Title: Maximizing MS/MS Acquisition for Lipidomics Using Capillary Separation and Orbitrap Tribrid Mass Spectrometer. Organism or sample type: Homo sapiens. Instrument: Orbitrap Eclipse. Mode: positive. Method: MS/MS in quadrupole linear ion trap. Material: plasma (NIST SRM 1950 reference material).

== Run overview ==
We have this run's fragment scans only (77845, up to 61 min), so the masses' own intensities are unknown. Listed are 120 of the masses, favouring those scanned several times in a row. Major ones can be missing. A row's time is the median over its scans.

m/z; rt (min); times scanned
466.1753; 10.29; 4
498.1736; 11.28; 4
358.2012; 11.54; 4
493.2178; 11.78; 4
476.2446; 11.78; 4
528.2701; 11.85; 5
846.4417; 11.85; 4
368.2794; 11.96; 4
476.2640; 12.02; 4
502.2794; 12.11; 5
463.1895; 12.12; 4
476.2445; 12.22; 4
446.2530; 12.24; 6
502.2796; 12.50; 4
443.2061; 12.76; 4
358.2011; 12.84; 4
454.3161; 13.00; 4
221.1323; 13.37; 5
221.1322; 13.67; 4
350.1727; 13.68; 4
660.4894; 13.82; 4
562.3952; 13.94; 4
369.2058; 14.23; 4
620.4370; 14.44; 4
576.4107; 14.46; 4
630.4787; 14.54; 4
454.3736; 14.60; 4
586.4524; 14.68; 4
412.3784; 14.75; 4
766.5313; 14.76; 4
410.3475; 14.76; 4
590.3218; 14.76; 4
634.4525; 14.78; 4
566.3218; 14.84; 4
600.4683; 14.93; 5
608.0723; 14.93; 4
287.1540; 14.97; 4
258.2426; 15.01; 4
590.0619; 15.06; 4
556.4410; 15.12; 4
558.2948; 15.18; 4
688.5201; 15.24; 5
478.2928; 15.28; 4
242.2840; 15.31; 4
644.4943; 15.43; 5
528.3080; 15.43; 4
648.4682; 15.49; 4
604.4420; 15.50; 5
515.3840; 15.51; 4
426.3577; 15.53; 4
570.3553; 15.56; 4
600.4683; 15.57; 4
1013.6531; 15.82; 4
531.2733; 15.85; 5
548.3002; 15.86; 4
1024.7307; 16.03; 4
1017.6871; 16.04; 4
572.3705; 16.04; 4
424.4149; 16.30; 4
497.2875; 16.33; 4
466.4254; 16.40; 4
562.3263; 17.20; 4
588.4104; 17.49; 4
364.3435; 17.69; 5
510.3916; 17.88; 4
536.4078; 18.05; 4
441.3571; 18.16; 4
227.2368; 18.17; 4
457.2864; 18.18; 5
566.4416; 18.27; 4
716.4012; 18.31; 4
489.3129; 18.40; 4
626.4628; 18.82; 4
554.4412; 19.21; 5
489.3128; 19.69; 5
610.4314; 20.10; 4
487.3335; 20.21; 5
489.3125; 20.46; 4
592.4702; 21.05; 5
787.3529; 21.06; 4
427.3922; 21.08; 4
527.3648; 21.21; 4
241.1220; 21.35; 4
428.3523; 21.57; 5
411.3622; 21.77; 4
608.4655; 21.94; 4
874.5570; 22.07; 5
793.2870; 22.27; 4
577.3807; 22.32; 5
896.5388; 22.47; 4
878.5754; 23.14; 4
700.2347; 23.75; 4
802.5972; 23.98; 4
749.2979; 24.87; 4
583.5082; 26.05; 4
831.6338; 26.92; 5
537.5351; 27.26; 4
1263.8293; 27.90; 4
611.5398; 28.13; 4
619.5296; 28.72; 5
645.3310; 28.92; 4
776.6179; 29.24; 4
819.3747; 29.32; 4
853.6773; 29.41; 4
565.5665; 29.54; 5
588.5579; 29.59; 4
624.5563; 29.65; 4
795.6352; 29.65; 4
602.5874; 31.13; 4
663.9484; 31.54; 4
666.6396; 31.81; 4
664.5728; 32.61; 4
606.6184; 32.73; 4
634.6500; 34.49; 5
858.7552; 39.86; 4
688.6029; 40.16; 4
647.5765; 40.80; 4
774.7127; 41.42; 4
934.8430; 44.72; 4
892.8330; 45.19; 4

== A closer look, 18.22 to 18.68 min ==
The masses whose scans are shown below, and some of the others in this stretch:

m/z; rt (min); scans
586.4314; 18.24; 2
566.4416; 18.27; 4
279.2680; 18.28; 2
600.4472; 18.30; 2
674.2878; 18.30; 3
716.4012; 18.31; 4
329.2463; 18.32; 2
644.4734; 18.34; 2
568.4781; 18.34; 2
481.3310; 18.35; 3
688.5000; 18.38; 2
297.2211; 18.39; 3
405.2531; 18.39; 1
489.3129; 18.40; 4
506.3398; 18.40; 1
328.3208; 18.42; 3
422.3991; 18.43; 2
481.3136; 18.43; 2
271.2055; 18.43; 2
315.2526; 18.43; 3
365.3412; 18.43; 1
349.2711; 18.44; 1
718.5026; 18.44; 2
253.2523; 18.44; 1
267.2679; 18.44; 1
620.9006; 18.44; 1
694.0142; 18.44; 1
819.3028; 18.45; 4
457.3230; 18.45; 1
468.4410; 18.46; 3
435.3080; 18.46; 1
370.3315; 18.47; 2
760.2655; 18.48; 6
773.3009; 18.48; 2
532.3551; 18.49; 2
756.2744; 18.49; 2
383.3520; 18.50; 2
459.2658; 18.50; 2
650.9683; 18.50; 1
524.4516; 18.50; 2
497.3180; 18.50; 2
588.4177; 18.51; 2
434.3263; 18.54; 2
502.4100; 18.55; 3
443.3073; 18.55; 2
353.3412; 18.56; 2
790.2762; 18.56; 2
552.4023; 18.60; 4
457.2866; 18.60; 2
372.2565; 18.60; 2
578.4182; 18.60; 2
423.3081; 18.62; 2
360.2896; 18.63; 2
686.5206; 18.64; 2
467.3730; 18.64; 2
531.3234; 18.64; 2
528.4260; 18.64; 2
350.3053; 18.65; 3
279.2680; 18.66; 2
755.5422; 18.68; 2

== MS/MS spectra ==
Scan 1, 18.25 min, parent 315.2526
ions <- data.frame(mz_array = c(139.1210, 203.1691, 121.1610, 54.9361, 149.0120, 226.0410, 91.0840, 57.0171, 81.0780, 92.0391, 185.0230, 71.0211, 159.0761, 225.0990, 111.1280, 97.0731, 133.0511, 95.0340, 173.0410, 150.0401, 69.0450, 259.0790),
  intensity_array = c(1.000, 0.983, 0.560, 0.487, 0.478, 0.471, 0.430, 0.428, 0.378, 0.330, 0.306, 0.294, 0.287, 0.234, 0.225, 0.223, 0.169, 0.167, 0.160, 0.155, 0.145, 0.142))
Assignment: No annotation.

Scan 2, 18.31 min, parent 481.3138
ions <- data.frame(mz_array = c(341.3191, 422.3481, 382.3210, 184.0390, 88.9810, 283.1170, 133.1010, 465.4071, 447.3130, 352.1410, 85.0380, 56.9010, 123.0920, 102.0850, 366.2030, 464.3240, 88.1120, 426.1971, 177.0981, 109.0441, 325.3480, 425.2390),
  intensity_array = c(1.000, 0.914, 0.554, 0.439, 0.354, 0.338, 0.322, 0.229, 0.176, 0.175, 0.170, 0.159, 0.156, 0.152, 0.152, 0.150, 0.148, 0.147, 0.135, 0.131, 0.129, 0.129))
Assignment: No confident match or formula.

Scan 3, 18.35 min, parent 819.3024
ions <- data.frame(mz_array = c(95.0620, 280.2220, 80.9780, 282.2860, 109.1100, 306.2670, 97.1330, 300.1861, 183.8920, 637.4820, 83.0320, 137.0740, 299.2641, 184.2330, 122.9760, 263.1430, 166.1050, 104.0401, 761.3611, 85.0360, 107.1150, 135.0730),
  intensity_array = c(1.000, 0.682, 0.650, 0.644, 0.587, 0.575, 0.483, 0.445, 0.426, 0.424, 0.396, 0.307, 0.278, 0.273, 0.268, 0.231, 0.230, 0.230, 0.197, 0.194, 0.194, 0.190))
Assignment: Tentative composition C35H51N2O20+. Another ion of the same compound would help confirm this. Some main peaks are unassigned, so the spectrum may be mixed.

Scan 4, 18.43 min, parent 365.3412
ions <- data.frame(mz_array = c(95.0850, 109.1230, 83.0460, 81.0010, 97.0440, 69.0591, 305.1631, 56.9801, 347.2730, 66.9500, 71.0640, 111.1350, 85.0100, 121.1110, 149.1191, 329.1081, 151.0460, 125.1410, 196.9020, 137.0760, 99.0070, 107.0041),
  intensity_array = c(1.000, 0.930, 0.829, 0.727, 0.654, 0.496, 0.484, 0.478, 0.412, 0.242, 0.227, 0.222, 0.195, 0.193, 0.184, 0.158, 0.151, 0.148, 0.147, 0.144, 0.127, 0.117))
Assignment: Tentative composition C24H45O2+.

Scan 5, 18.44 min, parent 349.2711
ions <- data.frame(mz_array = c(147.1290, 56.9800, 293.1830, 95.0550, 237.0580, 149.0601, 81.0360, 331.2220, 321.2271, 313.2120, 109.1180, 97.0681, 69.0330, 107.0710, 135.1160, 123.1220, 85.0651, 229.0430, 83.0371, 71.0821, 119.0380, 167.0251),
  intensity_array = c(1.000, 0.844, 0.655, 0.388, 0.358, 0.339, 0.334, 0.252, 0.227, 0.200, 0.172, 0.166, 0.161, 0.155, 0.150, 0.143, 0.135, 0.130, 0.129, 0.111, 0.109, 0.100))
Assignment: Not annotated.

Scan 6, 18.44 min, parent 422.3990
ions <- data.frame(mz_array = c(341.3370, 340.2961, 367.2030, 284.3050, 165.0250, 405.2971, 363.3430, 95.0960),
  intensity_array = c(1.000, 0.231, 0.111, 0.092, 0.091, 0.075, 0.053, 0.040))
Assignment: The ion is C27H52NO2+. This scan alone may not settle the call. Some main peaks are unassigned, so the spectrum may be mixed.

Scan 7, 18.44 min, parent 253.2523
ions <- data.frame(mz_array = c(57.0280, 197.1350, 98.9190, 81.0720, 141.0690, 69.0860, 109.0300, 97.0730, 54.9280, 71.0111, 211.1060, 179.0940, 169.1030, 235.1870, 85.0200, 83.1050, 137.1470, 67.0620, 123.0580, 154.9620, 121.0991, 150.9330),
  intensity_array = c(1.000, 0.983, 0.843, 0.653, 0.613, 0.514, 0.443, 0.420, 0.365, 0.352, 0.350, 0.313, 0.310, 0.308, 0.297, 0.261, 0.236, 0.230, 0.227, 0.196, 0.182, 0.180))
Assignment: Not annotated.

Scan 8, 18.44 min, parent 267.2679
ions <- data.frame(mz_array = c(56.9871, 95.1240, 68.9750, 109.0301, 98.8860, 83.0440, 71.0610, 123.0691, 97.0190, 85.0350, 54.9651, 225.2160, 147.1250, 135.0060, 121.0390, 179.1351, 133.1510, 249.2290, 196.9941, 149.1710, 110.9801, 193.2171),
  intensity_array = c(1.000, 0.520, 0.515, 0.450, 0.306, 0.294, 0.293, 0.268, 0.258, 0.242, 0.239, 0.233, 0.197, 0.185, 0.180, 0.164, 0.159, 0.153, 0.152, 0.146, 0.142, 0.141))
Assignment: No annotation.

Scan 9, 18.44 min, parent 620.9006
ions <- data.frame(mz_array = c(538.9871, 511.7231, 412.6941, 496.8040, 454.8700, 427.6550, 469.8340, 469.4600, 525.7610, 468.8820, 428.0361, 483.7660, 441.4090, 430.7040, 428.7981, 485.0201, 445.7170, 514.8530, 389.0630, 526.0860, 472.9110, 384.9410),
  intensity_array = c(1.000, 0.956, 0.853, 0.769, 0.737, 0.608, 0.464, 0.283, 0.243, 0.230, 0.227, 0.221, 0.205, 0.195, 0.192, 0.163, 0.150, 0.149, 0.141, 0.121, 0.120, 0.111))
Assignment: Reads as inorganic or metal-containing ion.

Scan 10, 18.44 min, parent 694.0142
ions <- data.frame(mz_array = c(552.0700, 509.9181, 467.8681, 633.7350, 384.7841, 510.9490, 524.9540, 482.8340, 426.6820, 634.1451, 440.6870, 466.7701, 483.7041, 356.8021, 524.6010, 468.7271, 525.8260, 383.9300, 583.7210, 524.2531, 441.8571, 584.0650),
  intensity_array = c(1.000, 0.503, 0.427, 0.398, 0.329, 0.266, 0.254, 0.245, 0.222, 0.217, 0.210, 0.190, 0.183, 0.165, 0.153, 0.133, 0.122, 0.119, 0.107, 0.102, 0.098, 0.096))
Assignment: Reads as inorganic or metal-containing ion.

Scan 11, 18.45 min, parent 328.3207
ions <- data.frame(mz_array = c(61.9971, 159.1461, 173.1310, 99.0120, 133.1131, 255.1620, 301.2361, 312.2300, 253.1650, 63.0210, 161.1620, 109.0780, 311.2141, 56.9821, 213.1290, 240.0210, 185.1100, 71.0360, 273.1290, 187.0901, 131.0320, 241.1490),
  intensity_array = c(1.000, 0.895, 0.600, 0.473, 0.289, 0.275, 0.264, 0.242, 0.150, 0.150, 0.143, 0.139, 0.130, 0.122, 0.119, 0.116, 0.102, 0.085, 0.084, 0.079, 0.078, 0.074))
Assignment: Tentative composition C20H42NO2+. Some main peaks are unassigned, so the spectrum may be mixed.

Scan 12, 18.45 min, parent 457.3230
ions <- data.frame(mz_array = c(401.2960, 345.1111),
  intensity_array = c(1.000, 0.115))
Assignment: Ranked ion formulas (unconfirmed): C30H46ClO+ 0.20.

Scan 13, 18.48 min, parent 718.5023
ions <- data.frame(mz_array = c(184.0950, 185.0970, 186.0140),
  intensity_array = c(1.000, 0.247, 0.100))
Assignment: Tentative composition C38H73NO9P+. This scan alone may not settle the call.

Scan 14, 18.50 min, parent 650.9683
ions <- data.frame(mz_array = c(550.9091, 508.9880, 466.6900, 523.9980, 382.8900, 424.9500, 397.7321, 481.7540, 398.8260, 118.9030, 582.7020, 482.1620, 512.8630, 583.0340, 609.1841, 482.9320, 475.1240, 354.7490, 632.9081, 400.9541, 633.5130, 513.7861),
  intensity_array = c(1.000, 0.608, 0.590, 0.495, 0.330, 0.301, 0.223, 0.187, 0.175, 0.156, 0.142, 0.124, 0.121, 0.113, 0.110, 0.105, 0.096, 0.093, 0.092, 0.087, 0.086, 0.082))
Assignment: Reads as inorganic or metal-containing ion.

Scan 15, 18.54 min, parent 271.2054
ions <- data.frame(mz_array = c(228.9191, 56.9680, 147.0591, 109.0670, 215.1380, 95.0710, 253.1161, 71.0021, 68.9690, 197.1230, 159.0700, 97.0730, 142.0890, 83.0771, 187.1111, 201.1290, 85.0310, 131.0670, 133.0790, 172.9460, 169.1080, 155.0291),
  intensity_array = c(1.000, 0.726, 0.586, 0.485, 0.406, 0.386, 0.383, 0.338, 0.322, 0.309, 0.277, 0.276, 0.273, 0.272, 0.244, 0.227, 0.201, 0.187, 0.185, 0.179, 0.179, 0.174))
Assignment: Unassigned.

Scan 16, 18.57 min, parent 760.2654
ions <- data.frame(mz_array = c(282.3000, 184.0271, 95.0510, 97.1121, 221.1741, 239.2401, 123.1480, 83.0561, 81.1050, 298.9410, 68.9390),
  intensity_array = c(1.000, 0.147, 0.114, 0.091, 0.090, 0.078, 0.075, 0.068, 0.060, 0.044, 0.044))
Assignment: Tentative composition C33H46NO19+. Some main peaks are unassigned, so the spectrum may be mixed.

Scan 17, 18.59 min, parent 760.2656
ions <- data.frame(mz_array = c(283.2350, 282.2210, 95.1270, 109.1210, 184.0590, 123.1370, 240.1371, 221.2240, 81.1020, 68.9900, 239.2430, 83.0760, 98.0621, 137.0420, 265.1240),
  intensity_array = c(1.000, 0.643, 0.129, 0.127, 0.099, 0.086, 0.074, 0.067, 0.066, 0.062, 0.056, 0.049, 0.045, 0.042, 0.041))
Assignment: Tentative composition C33H46NO19+. This scan alone may not settle the call. Some main peaks are unassigned, so the spectrum may be mixed.

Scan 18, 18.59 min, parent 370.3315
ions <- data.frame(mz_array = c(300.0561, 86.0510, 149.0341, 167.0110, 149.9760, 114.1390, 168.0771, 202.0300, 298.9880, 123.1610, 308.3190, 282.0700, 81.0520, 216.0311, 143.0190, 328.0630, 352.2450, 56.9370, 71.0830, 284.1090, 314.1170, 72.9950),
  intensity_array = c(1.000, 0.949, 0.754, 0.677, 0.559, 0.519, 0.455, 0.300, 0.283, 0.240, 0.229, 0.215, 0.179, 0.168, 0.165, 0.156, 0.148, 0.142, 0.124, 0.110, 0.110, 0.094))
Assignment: Tentative composition C22H44NO3+. Some main peaks are unassigned, so the spectrum may be mixed.

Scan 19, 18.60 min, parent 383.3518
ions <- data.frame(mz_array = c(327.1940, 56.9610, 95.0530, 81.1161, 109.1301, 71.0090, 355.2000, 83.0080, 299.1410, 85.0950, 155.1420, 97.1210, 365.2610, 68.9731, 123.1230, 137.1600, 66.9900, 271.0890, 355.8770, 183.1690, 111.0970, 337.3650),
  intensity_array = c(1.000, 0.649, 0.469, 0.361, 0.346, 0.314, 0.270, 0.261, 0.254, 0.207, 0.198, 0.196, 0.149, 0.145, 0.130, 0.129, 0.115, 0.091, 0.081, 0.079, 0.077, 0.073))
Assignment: Tentative composition C24H47O3+.

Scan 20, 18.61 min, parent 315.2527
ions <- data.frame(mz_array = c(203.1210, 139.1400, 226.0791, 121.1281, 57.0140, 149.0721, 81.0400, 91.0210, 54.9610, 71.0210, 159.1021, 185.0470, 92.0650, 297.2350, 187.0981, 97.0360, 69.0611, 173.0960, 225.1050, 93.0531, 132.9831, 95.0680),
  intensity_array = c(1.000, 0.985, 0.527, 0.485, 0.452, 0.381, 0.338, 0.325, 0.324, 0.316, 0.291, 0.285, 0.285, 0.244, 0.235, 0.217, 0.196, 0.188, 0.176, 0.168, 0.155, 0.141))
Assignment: The ion is C18H35O4+. This scan alone may not settle the call. Some main peaks are unassigned, so the spectrum may be mixed.

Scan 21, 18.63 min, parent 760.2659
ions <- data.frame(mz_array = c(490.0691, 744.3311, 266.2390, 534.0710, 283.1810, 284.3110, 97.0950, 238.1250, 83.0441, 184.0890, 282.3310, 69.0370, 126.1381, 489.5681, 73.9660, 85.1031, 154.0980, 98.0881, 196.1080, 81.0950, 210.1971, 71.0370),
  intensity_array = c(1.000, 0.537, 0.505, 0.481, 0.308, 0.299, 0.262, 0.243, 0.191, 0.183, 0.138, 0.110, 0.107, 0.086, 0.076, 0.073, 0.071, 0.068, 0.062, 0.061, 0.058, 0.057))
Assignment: Tentative composition C33H46NO19+. This scan alone may not settle the call. Some main peaks are unassigned, so the spectrum may be mixed.

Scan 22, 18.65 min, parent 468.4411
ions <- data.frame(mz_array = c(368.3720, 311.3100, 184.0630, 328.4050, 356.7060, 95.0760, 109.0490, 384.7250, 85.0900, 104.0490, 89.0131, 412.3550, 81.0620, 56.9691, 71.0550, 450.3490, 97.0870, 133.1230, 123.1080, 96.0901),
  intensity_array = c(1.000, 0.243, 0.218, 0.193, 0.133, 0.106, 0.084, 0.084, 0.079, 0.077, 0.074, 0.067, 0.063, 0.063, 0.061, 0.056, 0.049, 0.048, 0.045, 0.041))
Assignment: The ion is C29H58NO3+. This scan alone may not settle the call.

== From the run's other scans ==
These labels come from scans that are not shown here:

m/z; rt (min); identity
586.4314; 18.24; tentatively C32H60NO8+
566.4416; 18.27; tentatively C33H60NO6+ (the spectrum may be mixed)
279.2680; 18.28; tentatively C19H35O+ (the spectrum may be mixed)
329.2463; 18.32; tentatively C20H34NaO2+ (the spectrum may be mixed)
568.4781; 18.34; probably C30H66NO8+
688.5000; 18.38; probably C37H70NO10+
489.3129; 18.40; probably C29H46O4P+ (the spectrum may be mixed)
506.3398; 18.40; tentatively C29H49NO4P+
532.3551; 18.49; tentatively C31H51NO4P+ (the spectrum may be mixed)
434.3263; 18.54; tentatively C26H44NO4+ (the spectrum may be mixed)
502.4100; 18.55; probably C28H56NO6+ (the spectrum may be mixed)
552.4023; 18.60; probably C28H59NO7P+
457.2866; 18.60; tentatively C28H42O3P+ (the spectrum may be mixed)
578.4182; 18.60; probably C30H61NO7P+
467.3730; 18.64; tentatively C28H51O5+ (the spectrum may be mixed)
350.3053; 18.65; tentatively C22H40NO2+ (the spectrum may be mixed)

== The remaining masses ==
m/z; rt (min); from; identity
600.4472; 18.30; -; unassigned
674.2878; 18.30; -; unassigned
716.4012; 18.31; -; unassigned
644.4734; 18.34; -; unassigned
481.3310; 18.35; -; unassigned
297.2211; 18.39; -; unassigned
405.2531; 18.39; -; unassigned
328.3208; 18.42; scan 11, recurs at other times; tentatively C20H42NO2+ (the spectrum may be mixed) (perhaps background, or a peak's tail)
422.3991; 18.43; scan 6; probably C27H52NO2+ (the spectrum may be mixed)
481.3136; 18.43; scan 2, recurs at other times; unassigned (perhaps background, or a peak's tail)
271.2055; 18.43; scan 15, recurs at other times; unassigned (perhaps background, or a peak's tail)
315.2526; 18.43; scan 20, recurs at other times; probably C18H35O4+ (the spectrum may be mixed) (perhaps background, or a peak's tail)
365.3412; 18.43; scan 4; tentatively C24H45O2+
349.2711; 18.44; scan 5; unassigned
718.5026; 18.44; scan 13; tentatively C38H73NO9P+
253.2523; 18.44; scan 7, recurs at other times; unassigned (perhaps background, or a peak's tail)
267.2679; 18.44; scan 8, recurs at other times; unassigned (perhaps background, or a peak's tail)
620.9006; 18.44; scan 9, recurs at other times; probably an inorganic or metal-containing ion (perhaps background, or a peak's tail)
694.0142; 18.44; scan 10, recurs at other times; probably an inorganic or metal-containing ion (perhaps background, or a peak's tail)
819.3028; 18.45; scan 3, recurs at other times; tentatively C35H51N2O20+ (the spectrum may be mixed) (perhaps background, or a peak's tail)
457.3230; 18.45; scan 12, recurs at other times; unassigned (perhaps background, or a peak's tail)
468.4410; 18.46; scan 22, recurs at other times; probably C29H58NO3+ (perhaps background, or a peak's tail)
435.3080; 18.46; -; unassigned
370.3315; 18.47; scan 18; tentatively C22H44NO3+ (the spectrum may be mixed)
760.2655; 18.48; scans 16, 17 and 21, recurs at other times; tentatively C33H46NO19+ (the spectrum may be mixed) (perhaps background, or a peak's tail)
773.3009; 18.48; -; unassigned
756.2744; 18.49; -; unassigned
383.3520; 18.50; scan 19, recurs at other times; tentatively C24H47O3+ (perhaps background, or a peak's tail)
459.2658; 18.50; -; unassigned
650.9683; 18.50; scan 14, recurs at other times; probably an inorganic or metal-containing ion (perhaps background, or a peak's tail)
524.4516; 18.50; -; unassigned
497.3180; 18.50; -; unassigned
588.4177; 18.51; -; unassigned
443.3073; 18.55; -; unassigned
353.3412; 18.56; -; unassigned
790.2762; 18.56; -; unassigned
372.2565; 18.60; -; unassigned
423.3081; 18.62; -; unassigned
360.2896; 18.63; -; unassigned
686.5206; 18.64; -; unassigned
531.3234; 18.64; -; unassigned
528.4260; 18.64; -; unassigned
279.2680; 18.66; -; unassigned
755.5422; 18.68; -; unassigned